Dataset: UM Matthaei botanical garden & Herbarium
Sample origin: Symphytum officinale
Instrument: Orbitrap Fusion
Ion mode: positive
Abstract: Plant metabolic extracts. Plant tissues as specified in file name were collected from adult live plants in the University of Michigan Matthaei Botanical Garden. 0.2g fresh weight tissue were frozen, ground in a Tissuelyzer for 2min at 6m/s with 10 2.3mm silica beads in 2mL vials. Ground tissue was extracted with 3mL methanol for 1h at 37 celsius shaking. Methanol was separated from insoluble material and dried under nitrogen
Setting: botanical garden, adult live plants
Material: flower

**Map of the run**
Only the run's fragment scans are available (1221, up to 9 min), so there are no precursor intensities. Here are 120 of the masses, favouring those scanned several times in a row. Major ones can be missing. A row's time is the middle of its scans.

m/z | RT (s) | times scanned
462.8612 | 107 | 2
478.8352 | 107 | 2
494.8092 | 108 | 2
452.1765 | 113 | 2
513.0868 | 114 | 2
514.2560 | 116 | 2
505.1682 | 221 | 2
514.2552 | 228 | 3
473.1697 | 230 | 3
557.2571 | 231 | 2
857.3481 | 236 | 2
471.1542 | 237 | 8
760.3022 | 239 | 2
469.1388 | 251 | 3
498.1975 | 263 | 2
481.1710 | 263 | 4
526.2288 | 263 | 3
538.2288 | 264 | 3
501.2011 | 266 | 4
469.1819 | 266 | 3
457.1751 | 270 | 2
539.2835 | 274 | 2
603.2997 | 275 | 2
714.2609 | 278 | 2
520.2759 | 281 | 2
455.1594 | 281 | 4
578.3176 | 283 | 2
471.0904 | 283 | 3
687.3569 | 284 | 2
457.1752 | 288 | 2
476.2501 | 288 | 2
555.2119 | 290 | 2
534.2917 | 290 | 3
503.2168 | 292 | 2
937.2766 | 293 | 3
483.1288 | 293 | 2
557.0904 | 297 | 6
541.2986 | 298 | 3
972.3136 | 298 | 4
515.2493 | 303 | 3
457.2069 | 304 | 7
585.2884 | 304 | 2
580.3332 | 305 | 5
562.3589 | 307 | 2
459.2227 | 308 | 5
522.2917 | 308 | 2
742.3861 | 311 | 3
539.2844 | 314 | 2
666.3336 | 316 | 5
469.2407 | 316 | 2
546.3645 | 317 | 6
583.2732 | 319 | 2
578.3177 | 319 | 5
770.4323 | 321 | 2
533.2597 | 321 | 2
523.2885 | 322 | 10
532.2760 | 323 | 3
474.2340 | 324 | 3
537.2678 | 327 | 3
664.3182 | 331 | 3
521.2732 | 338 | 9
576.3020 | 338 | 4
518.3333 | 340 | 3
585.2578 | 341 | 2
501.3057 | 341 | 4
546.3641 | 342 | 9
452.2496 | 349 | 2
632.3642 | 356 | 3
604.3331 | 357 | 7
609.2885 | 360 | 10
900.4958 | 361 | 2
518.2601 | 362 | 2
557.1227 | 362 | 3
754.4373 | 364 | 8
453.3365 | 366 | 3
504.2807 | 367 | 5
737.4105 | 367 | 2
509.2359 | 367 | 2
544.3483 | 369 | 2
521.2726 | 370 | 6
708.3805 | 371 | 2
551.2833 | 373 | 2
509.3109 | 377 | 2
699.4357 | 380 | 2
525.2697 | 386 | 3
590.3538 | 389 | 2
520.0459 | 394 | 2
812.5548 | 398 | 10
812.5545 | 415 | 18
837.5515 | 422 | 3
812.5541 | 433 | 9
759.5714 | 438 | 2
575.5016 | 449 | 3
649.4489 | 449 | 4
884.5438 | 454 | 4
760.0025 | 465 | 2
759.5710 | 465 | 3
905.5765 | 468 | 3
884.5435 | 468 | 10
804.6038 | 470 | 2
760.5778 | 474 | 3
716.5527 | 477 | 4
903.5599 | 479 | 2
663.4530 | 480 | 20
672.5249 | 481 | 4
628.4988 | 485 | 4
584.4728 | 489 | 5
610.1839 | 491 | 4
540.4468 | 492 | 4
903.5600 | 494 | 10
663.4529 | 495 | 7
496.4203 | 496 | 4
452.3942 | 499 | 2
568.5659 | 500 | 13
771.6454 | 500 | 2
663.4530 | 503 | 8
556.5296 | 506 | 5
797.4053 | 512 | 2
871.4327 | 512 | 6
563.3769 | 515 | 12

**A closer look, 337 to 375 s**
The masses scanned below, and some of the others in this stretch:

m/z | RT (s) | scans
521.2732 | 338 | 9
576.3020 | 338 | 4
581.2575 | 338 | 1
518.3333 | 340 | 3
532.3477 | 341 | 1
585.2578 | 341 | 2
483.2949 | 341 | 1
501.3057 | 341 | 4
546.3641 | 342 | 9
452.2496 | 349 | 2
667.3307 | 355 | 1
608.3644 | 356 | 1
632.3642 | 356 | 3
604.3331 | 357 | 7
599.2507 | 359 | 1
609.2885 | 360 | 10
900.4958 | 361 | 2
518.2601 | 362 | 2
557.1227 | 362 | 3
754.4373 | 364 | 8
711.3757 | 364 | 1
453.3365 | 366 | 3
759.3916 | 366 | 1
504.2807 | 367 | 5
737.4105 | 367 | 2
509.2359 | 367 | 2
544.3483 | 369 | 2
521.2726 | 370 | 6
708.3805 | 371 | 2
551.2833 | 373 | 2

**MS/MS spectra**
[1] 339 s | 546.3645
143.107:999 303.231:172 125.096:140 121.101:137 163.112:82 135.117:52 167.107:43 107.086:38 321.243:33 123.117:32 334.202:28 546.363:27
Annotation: Tentative composition C28H52NO9+.
Assigned peaks: 121.101: C9H13+; 125.096: C8H13O+; 135.117: C10H15+; 143.107: C8H15O2+; 163.112: C11H15O+; 167.107: C10H15O2+; 546.363: C28H52NO9+ precursor

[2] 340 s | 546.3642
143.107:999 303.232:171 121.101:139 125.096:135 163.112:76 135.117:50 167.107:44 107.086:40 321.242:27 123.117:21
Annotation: Tentative composition C28H52NO9+.
Assigned peaks: 107.086: C8H11+; 121.101: C9H13+; 125.096: C8H13O+; 135.117: C10H15+; 143.107: C8H15O2+; 163.112: C11H15O+; 167.107: C10H15O2+

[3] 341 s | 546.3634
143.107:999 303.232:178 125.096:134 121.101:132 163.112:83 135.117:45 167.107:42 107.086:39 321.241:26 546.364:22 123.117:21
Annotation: Tentative composition C28H52NO9+.
Assigned peaks: 121.101: C9H13+; 125.096: C8H13O+; 135.117: C10H15+; 143.107: C8H15O2+; 163.112: C11H15O+; 167.107: C10H15O2+; 546.364: C28H52NO9+ precursor

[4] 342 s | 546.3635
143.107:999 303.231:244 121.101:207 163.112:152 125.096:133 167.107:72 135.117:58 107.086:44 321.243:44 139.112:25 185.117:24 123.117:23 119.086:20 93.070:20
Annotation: Tentative composition C28H52NO9+.
Assigned peaks: 107.086: C8H11+; 121.101: C9H13+; 125.096: C8H13O+; 135.117: C10H15+; 143.107: C8H15O2+; 163.112: C11H15O+; 167.107: C10H15O2+; 321.243: C20H33O3+

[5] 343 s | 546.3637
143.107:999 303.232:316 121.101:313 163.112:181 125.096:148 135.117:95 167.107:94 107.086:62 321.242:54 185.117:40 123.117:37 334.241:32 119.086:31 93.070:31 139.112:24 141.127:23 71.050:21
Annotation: Tentative composition C28H52NO9+.
Assigned peaks: 107.086: C8H11+; 121.101: C9H13+; 125.096: C8H13O+; 135.117: C10H15+; 143.107: C8H15O2+; 163.112: C11H15O+; 167.107: C10H15O2+; 321.242: C20H33O3+

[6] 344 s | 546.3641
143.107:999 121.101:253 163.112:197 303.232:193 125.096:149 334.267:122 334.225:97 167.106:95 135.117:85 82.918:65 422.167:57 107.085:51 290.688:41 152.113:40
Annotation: Tentative composition C28H52NO9+.
Assigned peaks: 107.085: C8H11+; 121.101: C9H13+; 125.096: C8H13O+; 135.117: C10H15+; 143.107: C8H15O2+; 163.112: C11H15O+; 167.106: C10H15O2+; 334.267: C25H34+•

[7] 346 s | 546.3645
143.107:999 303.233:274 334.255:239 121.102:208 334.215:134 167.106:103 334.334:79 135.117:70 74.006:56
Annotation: Fragments with one fitting formula: 135.117 C10H15+, 121.102 C9H13+.

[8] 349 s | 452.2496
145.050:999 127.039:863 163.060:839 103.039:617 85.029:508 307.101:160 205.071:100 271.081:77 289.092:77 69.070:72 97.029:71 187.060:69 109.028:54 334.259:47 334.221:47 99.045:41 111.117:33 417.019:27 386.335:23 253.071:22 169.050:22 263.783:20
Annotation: C20H38NO10+; most likely C20H34O10 as [M+NH4]+. No structure assigned.
Chance of each structure for C20H34O10 [M+NH4]+: C=CC(CCCCC)OC1OC(COC(=O)CC(C)(O)CC(=O)O)C(O)C(O)C1O (in silico), p=0.16; not listed, p=0.84
Assigned peaks: 69.070: C5H9+; 85.029: C4H5O2+; 97.029: C5H5O2+; 99.045: C5H7O2+; 103.039: C4H7O3+; 109.028: C6H5O2+; 127.039: C6H7O3+; 145.050: C6H9O4+; 163.060: C6H11O5+; 187.060: C8H11O5+; 205.071: C8H13O6+; 334.221: C16H32NO6+; 334.259: C17H36NO5+

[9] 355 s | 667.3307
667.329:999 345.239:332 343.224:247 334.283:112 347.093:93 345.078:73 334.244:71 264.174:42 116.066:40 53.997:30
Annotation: C32H52NaO13+; most likely C32H52O13 as [M+Na]+. No structure assigned.
Assigned peaks: 343.224: C20H32NaO3+; 345.078: C12H18NaO10+; 345.239: C20H34NaO3+; 347.093: C21H15O5+; 667.329: C32H52NaO13+ precursor

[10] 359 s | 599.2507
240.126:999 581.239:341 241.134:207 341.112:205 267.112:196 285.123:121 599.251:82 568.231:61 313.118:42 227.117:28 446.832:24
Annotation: C33H35N4O7+; most likely C33H34N4O7 as [M+H]+. No structure assigned.
Chance of each structure for C33H34N4O7 [M+H]+: C=CC1=C(C)C(=Cc2[nH]c(C(=O)c3[nH]c(C=C4NC(=O)C(C)=C4CCC(=O)O)c(CCC(=O)O)c3C)c(C)c2C=C)NC1=O, p=0.10; C=CC1=C(C)C(=O)NC1=Cc1[nH]c(C(=O)c2[nH]c(C=C3NC(=O)C(C)=C3CCC(=O)O)c(CCC(=O)O)c2C)c(C=C)c1C, p=0.10; C=CC1=C(C)C(=Cc2[nH]c(C(=O)c3[nH]c(C=C4NC(=O)C(C)=C4C=C)c(C)c3CCC(=O)O)c(CCC(=O)O)c2C)NC1=O, p=0.03; not listed, p=0.77
Assigned peaks: 240.126: C15H16N2O+•; 241.134: C15H17N2O+; 267.112: C16H15N2O2+; 285.123: C16H17N2O3+; 313.118: C17H17N2O4+; 341.112: C18H17N2O5+; 581.239: C33H33N4O6+; 599.251: C33H35N4O7+ precursor

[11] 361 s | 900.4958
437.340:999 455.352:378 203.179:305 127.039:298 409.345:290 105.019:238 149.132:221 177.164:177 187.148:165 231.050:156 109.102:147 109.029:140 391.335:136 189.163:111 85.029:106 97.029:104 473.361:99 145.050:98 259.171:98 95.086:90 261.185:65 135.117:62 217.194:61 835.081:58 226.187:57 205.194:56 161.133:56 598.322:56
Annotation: C45H74NO17+; most likely C45H70O17 as [M+NH4]+. No structure assigned.
Assigned peaks: 85.029: C4H5O2+; 95.086: C7H11+; 97.029: C5H5O2+; 105.019: C3H5O4+; 109.029: C6H5O2+; 109.102: C8H13+; 127.039: C6H7O3+; 135.117: C10H15+; 145.050: C6H9O4+; 149.132: C11H17+; 161.133: C12H17+; 177.164: C13H21+; 187.148: C14H19+; 189.163: C14H21+; 203.179: C15H23+; 205.194: C15H25+; 217.194: C16H25+; 231.050: C9H11O7+; 259.171: C17H23O2+; 261.185: C17H25O2+; 391.335: C29H43+; 409.345: C29H45O+; 437.340: C30H45O2+; 455.352: C30H47O3+; 473.361: C30H49O4+; 598.322: C30H48NO11+

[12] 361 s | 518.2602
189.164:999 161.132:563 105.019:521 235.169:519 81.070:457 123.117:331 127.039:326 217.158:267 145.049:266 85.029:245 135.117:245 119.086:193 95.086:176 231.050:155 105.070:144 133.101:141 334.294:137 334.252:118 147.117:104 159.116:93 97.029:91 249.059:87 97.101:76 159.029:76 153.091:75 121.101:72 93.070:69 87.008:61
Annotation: C24H40NO11+; most likely C24H36O11 as [M+NH4]+. No structure assigned.
Assigned peaks: 81.070: C6H9+; 85.029: C4H5O2+; 87.008: C3H3O3+; 93.070: C7H9+; 95.086: C7H11+; 97.029: C5H5O2+; 97.101: C7H13+; 105.019: C3H5O4+; 105.070: C8H9+; 119.086: C9H11+; 121.101: C9H13+; 123.117: C9H15+; 127.039: C6H7O3+; 133.101: C10H13+; 135.117: C10H15+; 145.049: C6H9O4+; 147.117: C11H15+; 153.091: C9H13O2+; 159.029: C6H7O5+; 159.116: C12H15+; 161.132: C12H17+; 189.164: C14H21+; 217.158: C15H21O+; 231.050: C9H11O7+; 235.169: C15H23O2+; 334.252: C21H34O3+•

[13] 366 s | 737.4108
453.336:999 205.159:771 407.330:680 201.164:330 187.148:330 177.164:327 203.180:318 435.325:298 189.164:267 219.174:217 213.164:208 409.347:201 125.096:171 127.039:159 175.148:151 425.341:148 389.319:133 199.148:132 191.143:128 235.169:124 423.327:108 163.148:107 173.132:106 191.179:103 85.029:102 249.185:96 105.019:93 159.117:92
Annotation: C39H61O13+; most likely C39H60O13 as [M+H]+. No structure assigned.
Assigned peaks: 85.029: C4H5O2+; 105.019: C3H5O4+; 125.096: C8H13O+; 127.039: C6H7O3+; 159.117: C12H15+; 163.148: C12H19+; 173.132: C13H17+; 175.148: C13H19+; 177.164: C13H21+; 187.148: C14H19+; 189.164: C14H21+; 191.143: C13H19O+; 191.179: C14H23+; 199.148: C15H19+; 201.164: C15H21+; 203.180: C15H23+; 205.159: C14H21O+; 213.164: C16H21+; 219.174: C15H23O+; 235.169: C15H23O2+; 249.185: C16H25O2+; 389.319: C29H41+; 407.330: C29H43O+; 409.347: C29H45O+; 423.327: C29H43O2+; 425.341: C29H45O2+; 435.325: C30H43O2+; 453.336: C30H45O3+

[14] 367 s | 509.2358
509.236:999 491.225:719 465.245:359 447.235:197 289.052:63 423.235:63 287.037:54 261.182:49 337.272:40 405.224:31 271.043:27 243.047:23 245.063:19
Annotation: C24H38NaO10+; most likely C24H38O10 as [M+Na]+. No structure assigned.
Assigned peaks: 261.182: C15H26NaO2+; 287.037: C9H12NaO9+; 289.052: C9H14NaO9+; 405.224: C21H34NaO6+; 423.235: C21H36NaO7+; 447.235: C23H36NaO7+; 465.245: C23H38NaO8+; 491.225: C24H36NaO9+; 509.236: C24H38NaO10+ precursor

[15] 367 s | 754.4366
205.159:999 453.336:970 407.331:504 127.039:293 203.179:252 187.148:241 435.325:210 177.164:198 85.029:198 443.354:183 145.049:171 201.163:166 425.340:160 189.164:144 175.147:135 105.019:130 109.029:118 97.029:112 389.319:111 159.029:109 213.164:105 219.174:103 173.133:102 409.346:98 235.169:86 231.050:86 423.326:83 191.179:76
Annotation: Comes out with scan 13, and together they fit one molecule, C39H60O13, as [M+H]+ there and [M+NH4]+ here. That would make the ion C39H64NO13+.
Assigned peaks: 85.029: C4H5O2+; 97.029: C5H5O2+; 105.019: C3H5O4+; 109.029: C6H5O2+; 127.039: C6H7O3+; 145.049: C6H9O4+; 159.029: C6H7O5+; 173.133: C13H17+; 175.147: C13H19+; 177.164: C13H21+; 187.148: C14H19+; 189.164: C14H21+; 191.179: C14H23+; 201.163: C15H21+; 203.179: C15H23+; 205.159: C14H21O+; 213.164: C16H21+; 219.174: C15H23O+; 231.050: C9H11O7+; 235.169: C15H23O2+; 389.319: C29H41+; 407.331: C29H43O+; 409.346: C29H45O+; 423.326: C29H43O2+; 425.340: C29H45O2+; 435.325: C30H43O2+; 443.354: C29H47O3+; 453.336: C30H45O3+

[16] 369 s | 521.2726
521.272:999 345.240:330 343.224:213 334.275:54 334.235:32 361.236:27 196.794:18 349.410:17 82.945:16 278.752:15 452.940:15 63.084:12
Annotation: Tentative composition C26H42NaO9+.
Assigned peaks: 343.224: C20H32NaO3+; 345.240: C20H34NaO3+; 521.272: C26H42NaO9+ precursor

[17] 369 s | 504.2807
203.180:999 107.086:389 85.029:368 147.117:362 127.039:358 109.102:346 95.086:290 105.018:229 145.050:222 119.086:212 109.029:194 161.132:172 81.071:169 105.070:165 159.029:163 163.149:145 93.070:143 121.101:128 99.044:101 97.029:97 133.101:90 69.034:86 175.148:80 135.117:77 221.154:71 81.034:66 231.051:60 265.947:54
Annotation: Comes out with scan 14, and together they fit one molecule, C24H38O10, as [M+Na]+ there and [M+NH4]+ here. That would make the ion C24H42NO10+.
Assigned peaks: 69.034: C4H5O+; 81.034: C5H5O+; 81.071: C6H9+; 85.029: C4H5O2+; 93.070: C7H9+; 95.086: C7H11+; 97.029: C5H5O2+; 99.044: C5H7O2+; 105.018: C3H5O4+; 105.070: C8H9+; 107.086: C8H11+; 109.029: C6H5O2+; 109.102: C8H13+; 119.086: C9H11+; 121.101: C9H13+; 127.039: C6H7O3+; 133.101: C10H13+; 135.117: C10H15+; 145.050: C6H9O4+; 147.117: C11H15+; 159.029: C6H7O5+; 161.132: C12H17+; 163.149: C12H19+; 175.148: C13H19+; 203.180: C15H23+; 221.154: C14H21O2+; 231.051: C9H11O7+

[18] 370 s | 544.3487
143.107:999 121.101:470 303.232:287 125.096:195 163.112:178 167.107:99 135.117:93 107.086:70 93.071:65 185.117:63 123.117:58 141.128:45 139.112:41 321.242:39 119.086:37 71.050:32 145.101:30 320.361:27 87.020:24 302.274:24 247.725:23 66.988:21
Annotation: Tentative composition C28H50NO9+.
Assigned peaks: 93.071: C7H9+; 107.086: C8H11+; 121.101: C9H13+; 123.117: C9H15+; 125.096: C8H13O+; 135.117: C10H15+; 139.112: C9H15O+; 141.128: C9H17O+; 143.107: C8H15O2+; 163.112: C11H15O+; 167.107: C10H15O2+; 185.117: C10H17O3+; 303.232: C20H31O2+

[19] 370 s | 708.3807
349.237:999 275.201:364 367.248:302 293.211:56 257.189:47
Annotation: C33H58NO15+; most likely C33H54O15 as [M+NH4]+. No structure assigned.
Chance of each structure for C33H54O15 [M+NH4]+: CCC=CCC1C(=O)C=CC1CCCCCCCC(=O)OC(CO)COC1OC(COC2OC(CO)C(O)C(O)C2O)C(O)C(O)C1O, p=0.11; CCC=CCC1C(=O)C=CC1CCCCCCCC(=O)OCC(O)COC1OC(COC2OC(CO)C(O)C(O)C2O)C(O)C(O)C1O (in silico), p=0.04; not listed, p=0.85
Assigned peaks: 257.189: C18H25O+; 275.201: C18H27O2+; 293.211: C18H29O3+; 349.237: C21H33O4+; 367.248: C21H35O5+

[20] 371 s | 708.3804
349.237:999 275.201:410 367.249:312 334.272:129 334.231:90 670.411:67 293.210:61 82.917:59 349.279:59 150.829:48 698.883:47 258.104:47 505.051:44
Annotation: C33H58NO15+; most likely C33H54O15 as [M+NH4]+. No structure assigned.
Chance of each structure for C33H54O15 [M+NH4]+: CCC=CCC1C(=O)C=CC1CCCCCCCC(=O)OC(CO)COC1OC(COC2OC(CO)C(O)C(O)C2O)C(O)C(O)C1O, p=0.11; CCC=CCC1C(=O)C=CC1CCCCCCCC(=O)OCC(O)COC1OC(COC2OC(CO)C(O)C(O)C2O)C(O)C(O)C1O (in silico), p=0.04; not listed, p=0.85
Assigned peaks: 275.201: C18H27O2+; 349.237: C21H33O4+; 367.249: C21H35O5+

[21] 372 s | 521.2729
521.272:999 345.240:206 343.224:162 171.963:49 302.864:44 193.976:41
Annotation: Composition C26H42NaO9+; not identified further.
Assigned peaks: 343.224: C20H32NaO3+; 345.240: C20H34NaO3+; 521.272: C26H42NaO9+ precursor

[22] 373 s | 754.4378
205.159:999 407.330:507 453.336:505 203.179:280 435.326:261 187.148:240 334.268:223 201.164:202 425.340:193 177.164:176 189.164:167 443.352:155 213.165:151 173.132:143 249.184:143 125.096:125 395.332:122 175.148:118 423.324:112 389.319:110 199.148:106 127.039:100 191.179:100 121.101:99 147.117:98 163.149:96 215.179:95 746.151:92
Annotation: Elutes with scan 13, and together they fit one molecule, C39H60O13, as [M+H]+ there and [M+NH4]+ here. That would make the ion C39H64NO13+.
Assigned peaks: 121.101: C9H13+; 125.096: C8H13O+; 127.039: C6H7O3+; 147.117: C11H15+; 163.149: C12H19+; 173.132: C13H17+; 175.148: C13H19+; 177.164: C13H21+; 187.148: C14H19+; 189.164: C14H21+; 191.179: C14H23+; 199.148: C15H19+; 201.164: C15H21+; 203.179: C15H23+; 205.159: C14H21O+; 213.165: C16H21+; 215.179: C16H23+; 249.184: C16H25O2+; 389.319: C29H41+; 395.332: C28H43O+; 407.330: C29H43O+; 423.324: C29H43O2+; 425.340: C29H45O2+; 435.326: C30H43O2+; 443.352: C29H47O3+; 453.336: C30H45O3+

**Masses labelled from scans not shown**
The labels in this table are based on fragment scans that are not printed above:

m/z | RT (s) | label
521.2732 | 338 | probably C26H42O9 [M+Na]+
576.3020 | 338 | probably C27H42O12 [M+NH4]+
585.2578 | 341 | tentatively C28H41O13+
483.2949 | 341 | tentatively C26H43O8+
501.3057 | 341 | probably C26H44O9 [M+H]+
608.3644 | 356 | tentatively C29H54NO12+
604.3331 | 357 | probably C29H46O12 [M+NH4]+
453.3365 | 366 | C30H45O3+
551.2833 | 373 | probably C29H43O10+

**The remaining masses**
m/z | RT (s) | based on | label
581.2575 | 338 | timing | probably [M+Na]+ of the molecule that gives 576.3020 (C27H42O12)
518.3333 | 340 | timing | probably [M+NH4]+ of the molecule that gives 501.3057 (C26H44O9)
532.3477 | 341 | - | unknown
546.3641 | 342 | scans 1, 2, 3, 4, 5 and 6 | tentatively C28H52NO9+
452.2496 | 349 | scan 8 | probably C20H34O10 [M+NH4]+
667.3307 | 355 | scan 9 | probably C32H52O13 [M+Na]+
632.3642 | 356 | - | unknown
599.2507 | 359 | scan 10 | probably C33H34N4O7 [M+H]+
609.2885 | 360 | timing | probably [M+Na]+ of the molecule that gives 604.3331 (C29H46O12)
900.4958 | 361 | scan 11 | probably C45H70O17 [M+NH4]+
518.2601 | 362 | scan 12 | probably C24H36O11 [M+NH4]+
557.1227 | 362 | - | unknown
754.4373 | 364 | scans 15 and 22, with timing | probably [M+NH4]+ of the molecule that gives 737.4105 (C39H60O13)
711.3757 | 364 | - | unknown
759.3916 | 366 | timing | probably [M+Na]+ of the molecule that gives 737.4105 (C39H60O13)
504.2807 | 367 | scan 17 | probably C24H38O10 [M+NH4]+
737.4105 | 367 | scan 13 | probably C39H60O13 [M+H]+
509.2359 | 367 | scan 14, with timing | probably [M+Na]+ of the molecule that gives 504.2807 (C24H38O10)
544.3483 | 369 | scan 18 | tentatively C28H50NO9+
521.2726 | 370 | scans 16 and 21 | tentatively C26H42NaO9+
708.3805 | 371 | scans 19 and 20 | probably C33H54O15 [M+NH4]+

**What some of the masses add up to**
- At 338 s, 2 masses probably come from one molecule, C27H42O12: 576.3020 [M+NH4]+ and 581.2575 [M+Na]+.
- At 341 s, 2 masses probably come from one molecule, C26H44O9: 501.3057 [M+H]+ and 518.3333 [M+NH4]+.
- At 357 s, 2 masses probably come from one molecule, C29H46O12: 604.3331 [M+NH4]+ and 609.2885 [M+Na]+.
- At 367 s, 2 masses probably come from one molecule, C24H38O10: 504.2807 [M+NH4]+ and 509.2359 [M+Na]+.
- At 367 s, 3 masses probably come from one molecule, C39H60O13: 737.4105 [M+H]+, 759.3916 [M+Na]+ and 754.4373 [M+NH4]+.